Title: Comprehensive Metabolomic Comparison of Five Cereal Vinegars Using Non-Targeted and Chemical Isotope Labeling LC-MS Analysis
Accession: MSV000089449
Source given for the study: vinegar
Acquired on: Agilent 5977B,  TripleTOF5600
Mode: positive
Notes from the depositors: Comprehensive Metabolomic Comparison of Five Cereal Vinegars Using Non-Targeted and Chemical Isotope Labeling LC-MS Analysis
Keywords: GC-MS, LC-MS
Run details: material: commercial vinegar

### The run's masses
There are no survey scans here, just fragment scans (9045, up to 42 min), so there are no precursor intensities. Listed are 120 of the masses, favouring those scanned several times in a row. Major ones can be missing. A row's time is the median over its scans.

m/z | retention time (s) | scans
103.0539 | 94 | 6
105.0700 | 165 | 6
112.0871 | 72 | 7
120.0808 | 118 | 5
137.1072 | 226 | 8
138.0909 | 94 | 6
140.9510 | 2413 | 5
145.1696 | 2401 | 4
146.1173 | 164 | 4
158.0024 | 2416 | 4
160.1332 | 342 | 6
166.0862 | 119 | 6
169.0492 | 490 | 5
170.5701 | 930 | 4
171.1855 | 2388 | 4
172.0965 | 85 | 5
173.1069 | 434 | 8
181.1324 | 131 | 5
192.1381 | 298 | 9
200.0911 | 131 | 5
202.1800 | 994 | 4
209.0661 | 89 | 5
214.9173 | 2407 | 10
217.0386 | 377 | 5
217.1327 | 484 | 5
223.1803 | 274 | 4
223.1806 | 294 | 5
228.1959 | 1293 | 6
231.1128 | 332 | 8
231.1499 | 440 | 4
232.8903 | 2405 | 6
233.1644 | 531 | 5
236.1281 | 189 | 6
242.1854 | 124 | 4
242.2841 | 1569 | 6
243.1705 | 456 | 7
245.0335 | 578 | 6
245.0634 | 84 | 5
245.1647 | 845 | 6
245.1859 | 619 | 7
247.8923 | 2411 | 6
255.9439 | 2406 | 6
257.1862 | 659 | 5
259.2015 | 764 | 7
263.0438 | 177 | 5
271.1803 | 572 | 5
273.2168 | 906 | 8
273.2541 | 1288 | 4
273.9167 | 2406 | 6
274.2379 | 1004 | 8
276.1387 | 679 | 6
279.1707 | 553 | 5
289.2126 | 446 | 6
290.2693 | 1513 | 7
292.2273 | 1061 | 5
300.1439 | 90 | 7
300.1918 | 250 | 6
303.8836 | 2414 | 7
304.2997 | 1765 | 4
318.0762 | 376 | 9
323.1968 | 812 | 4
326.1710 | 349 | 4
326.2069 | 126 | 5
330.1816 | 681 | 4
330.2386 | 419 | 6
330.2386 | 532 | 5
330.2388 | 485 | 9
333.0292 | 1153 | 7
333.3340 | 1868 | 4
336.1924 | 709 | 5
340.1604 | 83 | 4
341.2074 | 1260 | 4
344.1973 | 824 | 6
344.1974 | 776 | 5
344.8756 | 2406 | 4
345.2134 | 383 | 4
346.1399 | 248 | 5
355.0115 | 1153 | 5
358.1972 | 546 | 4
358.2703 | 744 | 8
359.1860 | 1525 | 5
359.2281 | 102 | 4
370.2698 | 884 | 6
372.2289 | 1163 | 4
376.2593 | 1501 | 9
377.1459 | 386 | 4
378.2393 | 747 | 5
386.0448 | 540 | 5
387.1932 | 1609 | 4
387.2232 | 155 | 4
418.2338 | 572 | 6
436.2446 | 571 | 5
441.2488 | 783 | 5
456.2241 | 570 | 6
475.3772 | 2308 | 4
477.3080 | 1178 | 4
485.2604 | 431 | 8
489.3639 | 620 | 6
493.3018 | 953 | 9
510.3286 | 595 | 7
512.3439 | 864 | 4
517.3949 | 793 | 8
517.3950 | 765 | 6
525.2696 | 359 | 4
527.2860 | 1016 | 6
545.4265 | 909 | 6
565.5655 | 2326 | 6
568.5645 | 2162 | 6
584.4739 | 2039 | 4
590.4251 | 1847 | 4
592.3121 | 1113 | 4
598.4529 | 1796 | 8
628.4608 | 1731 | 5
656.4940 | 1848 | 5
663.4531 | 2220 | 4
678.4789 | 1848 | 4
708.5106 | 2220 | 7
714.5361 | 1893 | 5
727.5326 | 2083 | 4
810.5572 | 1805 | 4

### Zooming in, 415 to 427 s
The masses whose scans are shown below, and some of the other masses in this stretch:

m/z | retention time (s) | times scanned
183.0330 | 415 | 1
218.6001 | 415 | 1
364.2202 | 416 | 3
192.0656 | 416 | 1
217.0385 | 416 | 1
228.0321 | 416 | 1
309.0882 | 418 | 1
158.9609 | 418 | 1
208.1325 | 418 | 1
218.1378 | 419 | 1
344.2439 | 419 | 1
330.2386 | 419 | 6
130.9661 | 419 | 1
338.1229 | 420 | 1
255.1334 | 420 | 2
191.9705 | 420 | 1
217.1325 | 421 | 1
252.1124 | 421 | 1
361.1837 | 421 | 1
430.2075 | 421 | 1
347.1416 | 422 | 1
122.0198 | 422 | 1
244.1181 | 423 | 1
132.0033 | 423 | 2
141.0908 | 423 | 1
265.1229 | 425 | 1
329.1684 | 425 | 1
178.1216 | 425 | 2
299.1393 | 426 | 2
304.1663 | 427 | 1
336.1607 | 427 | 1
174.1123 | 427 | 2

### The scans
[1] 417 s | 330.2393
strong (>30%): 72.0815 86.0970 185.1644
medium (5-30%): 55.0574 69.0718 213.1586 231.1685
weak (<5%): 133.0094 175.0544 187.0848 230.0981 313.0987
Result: [M+H]+ of C16H31N3O4; a weak lead is Val-Val-Ile, CCC(C)C(NC(=O)C(NC(=O)C(N)C(C)C)C(C)C)C(=O)O or something close to it.
Chance of each structure for C16H31N3O4 [M+H]+: 15% Val-Val-Ile, CCC(C)C(NC(=O)C(NC(=O)C(N)C(C)C)C(C)C)C(=O)O | 13% Val-Ile-Val, CCC(C)C(NC(=O)C(N)C(C)C)C(=O)NC(C(=O)O)C(C)C | 72% something else
Assigned peaks: 72.0815 C4H10N+ | 86.0970 C5H12N+ | 185.1644 C10H21N2O+ | 213.1586 C11H21N2O2+

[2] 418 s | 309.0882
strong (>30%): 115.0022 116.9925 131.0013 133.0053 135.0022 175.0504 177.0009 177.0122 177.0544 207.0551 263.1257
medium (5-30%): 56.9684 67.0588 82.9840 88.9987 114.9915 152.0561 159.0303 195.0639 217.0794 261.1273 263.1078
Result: Low-mass fragments fit 115.0022 C4H3O4+. Formula: undetermined. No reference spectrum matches.

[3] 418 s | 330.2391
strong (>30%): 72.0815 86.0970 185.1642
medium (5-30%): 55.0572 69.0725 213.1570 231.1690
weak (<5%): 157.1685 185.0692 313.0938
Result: [M+H]+ of C16H31N3O4; a weak lead is Val-Val-Ile, CCC(C)C(NC(=O)C(NC(=O)C(N)C(C)C)C(C)C)C(=O)O or something close to it.
Chance of each structure for C16H31N3O4 [M+H]+: 15% Val-Val-Ile, CCC(C)C(NC(=O)C(NC(=O)C(N)C(C)C)C(C)C)C(=O)O | 13% Val-Ile-Val, CCC(C)C(NC(=O)C(N)C(C)C)C(=O)NC(C(=O)O)C(C)C | 72% something else
Assigned peaks: 72.0815 C4H10N+ | 86.0970 C5H12N+ | 185.1642 C10H21N2O+

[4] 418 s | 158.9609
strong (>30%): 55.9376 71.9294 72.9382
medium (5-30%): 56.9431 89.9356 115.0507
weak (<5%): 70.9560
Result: Reads as inorganic or metal-containing ion.

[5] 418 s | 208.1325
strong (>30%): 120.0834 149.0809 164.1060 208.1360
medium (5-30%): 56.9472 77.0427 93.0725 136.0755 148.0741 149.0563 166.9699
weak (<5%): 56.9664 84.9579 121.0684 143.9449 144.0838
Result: The ion is C12H18NO2+.

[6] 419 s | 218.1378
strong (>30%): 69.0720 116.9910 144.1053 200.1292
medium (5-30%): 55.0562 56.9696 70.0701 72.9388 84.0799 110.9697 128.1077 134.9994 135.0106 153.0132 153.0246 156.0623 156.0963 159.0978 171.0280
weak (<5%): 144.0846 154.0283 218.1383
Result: The ion is C10H20NO4+. Some main peaks are unassigned, so the spectrum may be mixed.

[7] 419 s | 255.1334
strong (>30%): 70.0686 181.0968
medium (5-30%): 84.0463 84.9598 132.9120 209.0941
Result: C12H19N2O4+; most likely C12H18N2O4 as [M+H]+. No structure assigned. Some main peaks are unassigned, so the spectrum may be mixed.

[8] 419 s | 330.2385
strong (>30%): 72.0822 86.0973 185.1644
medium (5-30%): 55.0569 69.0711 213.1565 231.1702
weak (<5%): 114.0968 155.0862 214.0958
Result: [M+H]+ of C16H31N3O4; a weak lead is Val-Val-Ile, CCC(C)C(NC(=O)C(NC(=O)C(N)C(C)C)C(C)C)C(=O)O or something close to it.
Chance of each structure for C16H31N3O4 [M+H]+: 15% Val-Val-Ile, CCC(C)C(NC(=O)C(NC(=O)C(N)C(C)C)C(C)C)C(=O)O | 13% Val-Ile-Val, CCC(C)C(NC(=O)C(N)C(C)C)C(=O)NC(C(=O)O)C(C)C | 72% something else
Assigned peaks: 69.0711 C5H9+ | 86.0973 C5H12N+ | 185.1644 C10H21N2O+ | 231.1702 C11H23N2O3+ (C5H9NO lost)

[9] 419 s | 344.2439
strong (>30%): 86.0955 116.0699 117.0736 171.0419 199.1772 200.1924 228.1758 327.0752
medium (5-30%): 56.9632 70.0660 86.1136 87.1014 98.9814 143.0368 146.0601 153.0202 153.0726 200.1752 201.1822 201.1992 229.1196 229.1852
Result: Ion formula probably C18H34NO5+. This spectrum alone may not be enough to confirm it. Some main peaks are unassigned, so the spectrum may be mixed.

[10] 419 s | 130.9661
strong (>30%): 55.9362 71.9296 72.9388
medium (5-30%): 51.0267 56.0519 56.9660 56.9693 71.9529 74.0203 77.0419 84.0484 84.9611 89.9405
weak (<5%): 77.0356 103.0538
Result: Reads as inorganic or metal-containing ion.

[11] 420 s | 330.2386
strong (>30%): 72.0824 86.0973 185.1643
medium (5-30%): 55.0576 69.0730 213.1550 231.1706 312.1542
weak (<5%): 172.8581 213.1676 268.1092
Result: [M+H]+ of C16H31N3O4; a weak lead is Val-Val-Ile, CCC(C)C(NC(=O)C(NC(=O)C(N)C(C)C)C(C)C)C(=O)O or something close to it. A better scan would help confirm this.
Chance of each structure for C16H31N3O4 [M+H]+: 19% Val-Val-Ile, CCC(C)C(NC(=O)C(NC(=O)C(N)C(C)C)C(C)C)C(=O)O | 11% Val-Ile-Val, CCC(C)C(NC(=O)C(N)C(C)C)C(=O)NC(C(=O)O)C(C)C | 70% something else
Assigned peaks: 86.0973 C5H12N+ | 185.1643 C10H21N2O+ | 231.1706 C11H23N2O3+ (C5H9NO lost)

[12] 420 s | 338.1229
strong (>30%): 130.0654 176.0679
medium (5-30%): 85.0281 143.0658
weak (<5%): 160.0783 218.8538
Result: Tentatively N-glucopyranosyl indole-3-acetic acid, O=C(O)Cc1cn(C2OC(CO)C(O)C(O)C2O)c2ccccc12 (C16H19NO7, [M+H]+).
Chance of each structure for C16H19NO7 [M+H]+: 65% N-glucopyranosyl indole-3-acetic acid, O=C(O)Cc1cn(C2OC(CO)C(O)C(O)C2O)c2ccccc12 | 35% something else
Assigned peaks: 85.0281 C4H5O2+ | 130.0654 C9H8N+

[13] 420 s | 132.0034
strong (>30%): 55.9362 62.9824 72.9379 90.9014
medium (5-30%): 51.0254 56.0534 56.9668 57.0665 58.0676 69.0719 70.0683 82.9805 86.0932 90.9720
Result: Reads as inorganic or metal-containing ion. A better scan would help confirm this.

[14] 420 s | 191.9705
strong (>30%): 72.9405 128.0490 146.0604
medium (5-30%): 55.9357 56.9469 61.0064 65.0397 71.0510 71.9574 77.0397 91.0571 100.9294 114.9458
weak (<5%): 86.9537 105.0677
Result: Formula: undetermined. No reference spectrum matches.

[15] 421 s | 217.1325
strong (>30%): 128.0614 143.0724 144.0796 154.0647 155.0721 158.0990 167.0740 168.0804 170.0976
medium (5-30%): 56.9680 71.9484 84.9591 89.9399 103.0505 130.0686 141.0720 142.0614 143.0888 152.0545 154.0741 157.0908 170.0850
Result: C13H17N2O+; most likely C13H16N2O as [M+H]+. No structure assigned.
Assigned peaks: 128.0614 C10H8+• | 143.0724 C10H9N+• | 154.0647 C11H8N+ | 155.0721 C11H9N+• | 167.0740 C12H9N+• | 168.0804 C12H10N+ | 170.0976 C12H12N+ (CH5NO lost)

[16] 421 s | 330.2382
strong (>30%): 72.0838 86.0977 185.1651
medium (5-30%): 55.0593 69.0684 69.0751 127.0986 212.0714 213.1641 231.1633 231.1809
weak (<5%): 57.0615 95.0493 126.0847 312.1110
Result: [M+H]+ of C16H31N3O4; a weak lead is Val-Val-Ile, CCC(C)C(NC(=O)C(NC(=O)C(N)C(C)C)C(C)C)C(=O)O or something close to it. A better scan would help confirm this.
Chance of each structure for C16H31N3O4 [M+H]+: 19% Val-Val-Ile, CCC(C)C(NC(=O)C(NC(=O)C(N)C(C)C)C(C)C)C(=O)O | 11% Val-Ile-Val, CCC(C)C(NC(=O)C(N)C(C)C)C(=O)NC(C(=O)O)C(C)C | 70% something else
Assigned peaks: 86.0977 C5H12N+ | 185.1651 C10H21N2O+

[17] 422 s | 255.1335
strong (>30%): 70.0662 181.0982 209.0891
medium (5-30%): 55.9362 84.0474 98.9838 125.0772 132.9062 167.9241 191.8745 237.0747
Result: C12H19N2O4+; most likely C12H18N2O4 as [M+H]+. No structure assigned.
Chance of each structure for C12H18N2O4 [M+H]+: 14% CCOC(=O)C1CCCN1C(=O)C1CCC(=O)N1 | 9% CCOC(=O)CCC1NC(=O)C2CCCN2C1=O | 77% something else
Assigned peaks: 70.0662 C4H8N+ | 181.0982 C9H13N2O2+ (C3H6O2 lost)

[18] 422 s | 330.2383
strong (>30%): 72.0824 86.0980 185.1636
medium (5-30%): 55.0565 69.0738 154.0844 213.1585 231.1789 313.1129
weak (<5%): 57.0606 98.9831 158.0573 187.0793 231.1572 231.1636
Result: The ion is C16H32N3O4+. A better scan would help confirm this. Some main peaks are unassigned, so the spectrum may be mixed.

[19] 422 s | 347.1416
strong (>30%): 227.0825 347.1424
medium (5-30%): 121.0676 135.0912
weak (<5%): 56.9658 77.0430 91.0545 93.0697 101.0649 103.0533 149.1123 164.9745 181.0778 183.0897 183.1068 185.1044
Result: Ranked ion formulas (unconfirmed): C18H23N2O3S+, score 0.62. The first would be C18H22N2O3S as [M+H]+. If C18H23N2O3S+: fragment formulas: 227.0825 C13H11N2O2+, 135.0912 C8H11N2+, 121.0676 C5H13OS+, 103.0533 C8H7+, 93.0697 C7H9+, 91.0545 C7H7+, 77.0430 C3H9S+. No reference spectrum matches.

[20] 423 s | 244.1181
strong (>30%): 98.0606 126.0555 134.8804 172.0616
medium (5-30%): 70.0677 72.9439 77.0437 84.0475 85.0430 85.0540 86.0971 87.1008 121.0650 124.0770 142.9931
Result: Losses from the precursor: C6H10O4 to 98.0606. Low-mass fragments fit 124.0770 C7H10NO+, 86.0971 C5H12N+. Formula: undetermined. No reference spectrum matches.

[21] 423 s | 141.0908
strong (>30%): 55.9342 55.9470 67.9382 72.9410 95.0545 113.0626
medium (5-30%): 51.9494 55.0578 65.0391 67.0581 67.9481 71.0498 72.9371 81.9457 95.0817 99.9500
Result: C8H13O2+; most likely C8H12O2 as [M+H]+. No structure assigned. Some main peaks are unassigned, so the spectrum may be mixed.

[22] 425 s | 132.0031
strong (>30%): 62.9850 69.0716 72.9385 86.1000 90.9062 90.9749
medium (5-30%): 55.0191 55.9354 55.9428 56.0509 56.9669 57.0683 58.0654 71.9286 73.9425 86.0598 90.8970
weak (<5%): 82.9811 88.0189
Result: Reads as inorganic or metal-containing ion.

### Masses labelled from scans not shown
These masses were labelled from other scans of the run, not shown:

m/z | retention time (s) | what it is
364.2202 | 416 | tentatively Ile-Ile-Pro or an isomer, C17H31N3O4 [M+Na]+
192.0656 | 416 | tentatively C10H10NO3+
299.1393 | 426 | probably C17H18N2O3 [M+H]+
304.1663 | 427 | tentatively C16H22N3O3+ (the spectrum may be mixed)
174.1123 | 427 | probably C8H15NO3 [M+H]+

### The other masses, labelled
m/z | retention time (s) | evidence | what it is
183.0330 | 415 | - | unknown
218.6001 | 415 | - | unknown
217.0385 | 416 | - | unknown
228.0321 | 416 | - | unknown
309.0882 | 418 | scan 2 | unknown
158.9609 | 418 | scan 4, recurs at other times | probably an inorganic or metal-containing ion (perhaps background, or a peak's tail)
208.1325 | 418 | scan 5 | probably C12H18NO2+
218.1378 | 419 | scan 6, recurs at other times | probably C10H20NO4+ (the spectrum may be mixed) (perhaps background, or a peak's tail)
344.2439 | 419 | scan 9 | tentatively C18H34NO5+ (the spectrum may be mixed)
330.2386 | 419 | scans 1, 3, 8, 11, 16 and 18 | tentatively Val-Val-Ile or an isomer, C16H31N3O4 [M+H]+
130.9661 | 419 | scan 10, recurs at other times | probably an inorganic or metal-containing ion (perhaps background, or a peak's tail)
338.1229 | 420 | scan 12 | tentatively N-glucopyranosyl indole-3-acetic acid, C16H19NO7 [M+H]+
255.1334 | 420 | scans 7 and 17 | probably C12H18N2O4 [M+H]+ (the spectrum may be mixed)
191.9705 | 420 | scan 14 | unknown
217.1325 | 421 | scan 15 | probably C13H16N2O [M+H]+
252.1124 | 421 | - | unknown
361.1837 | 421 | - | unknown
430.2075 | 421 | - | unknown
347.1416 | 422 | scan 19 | unknown
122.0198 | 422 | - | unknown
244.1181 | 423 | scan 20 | unknown
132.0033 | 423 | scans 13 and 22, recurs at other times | probably an inorganic or metal-containing ion (perhaps background, or a peak's tail)
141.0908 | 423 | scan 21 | probably C8H12O2 [M+H]+ (the spectrum may be mixed)
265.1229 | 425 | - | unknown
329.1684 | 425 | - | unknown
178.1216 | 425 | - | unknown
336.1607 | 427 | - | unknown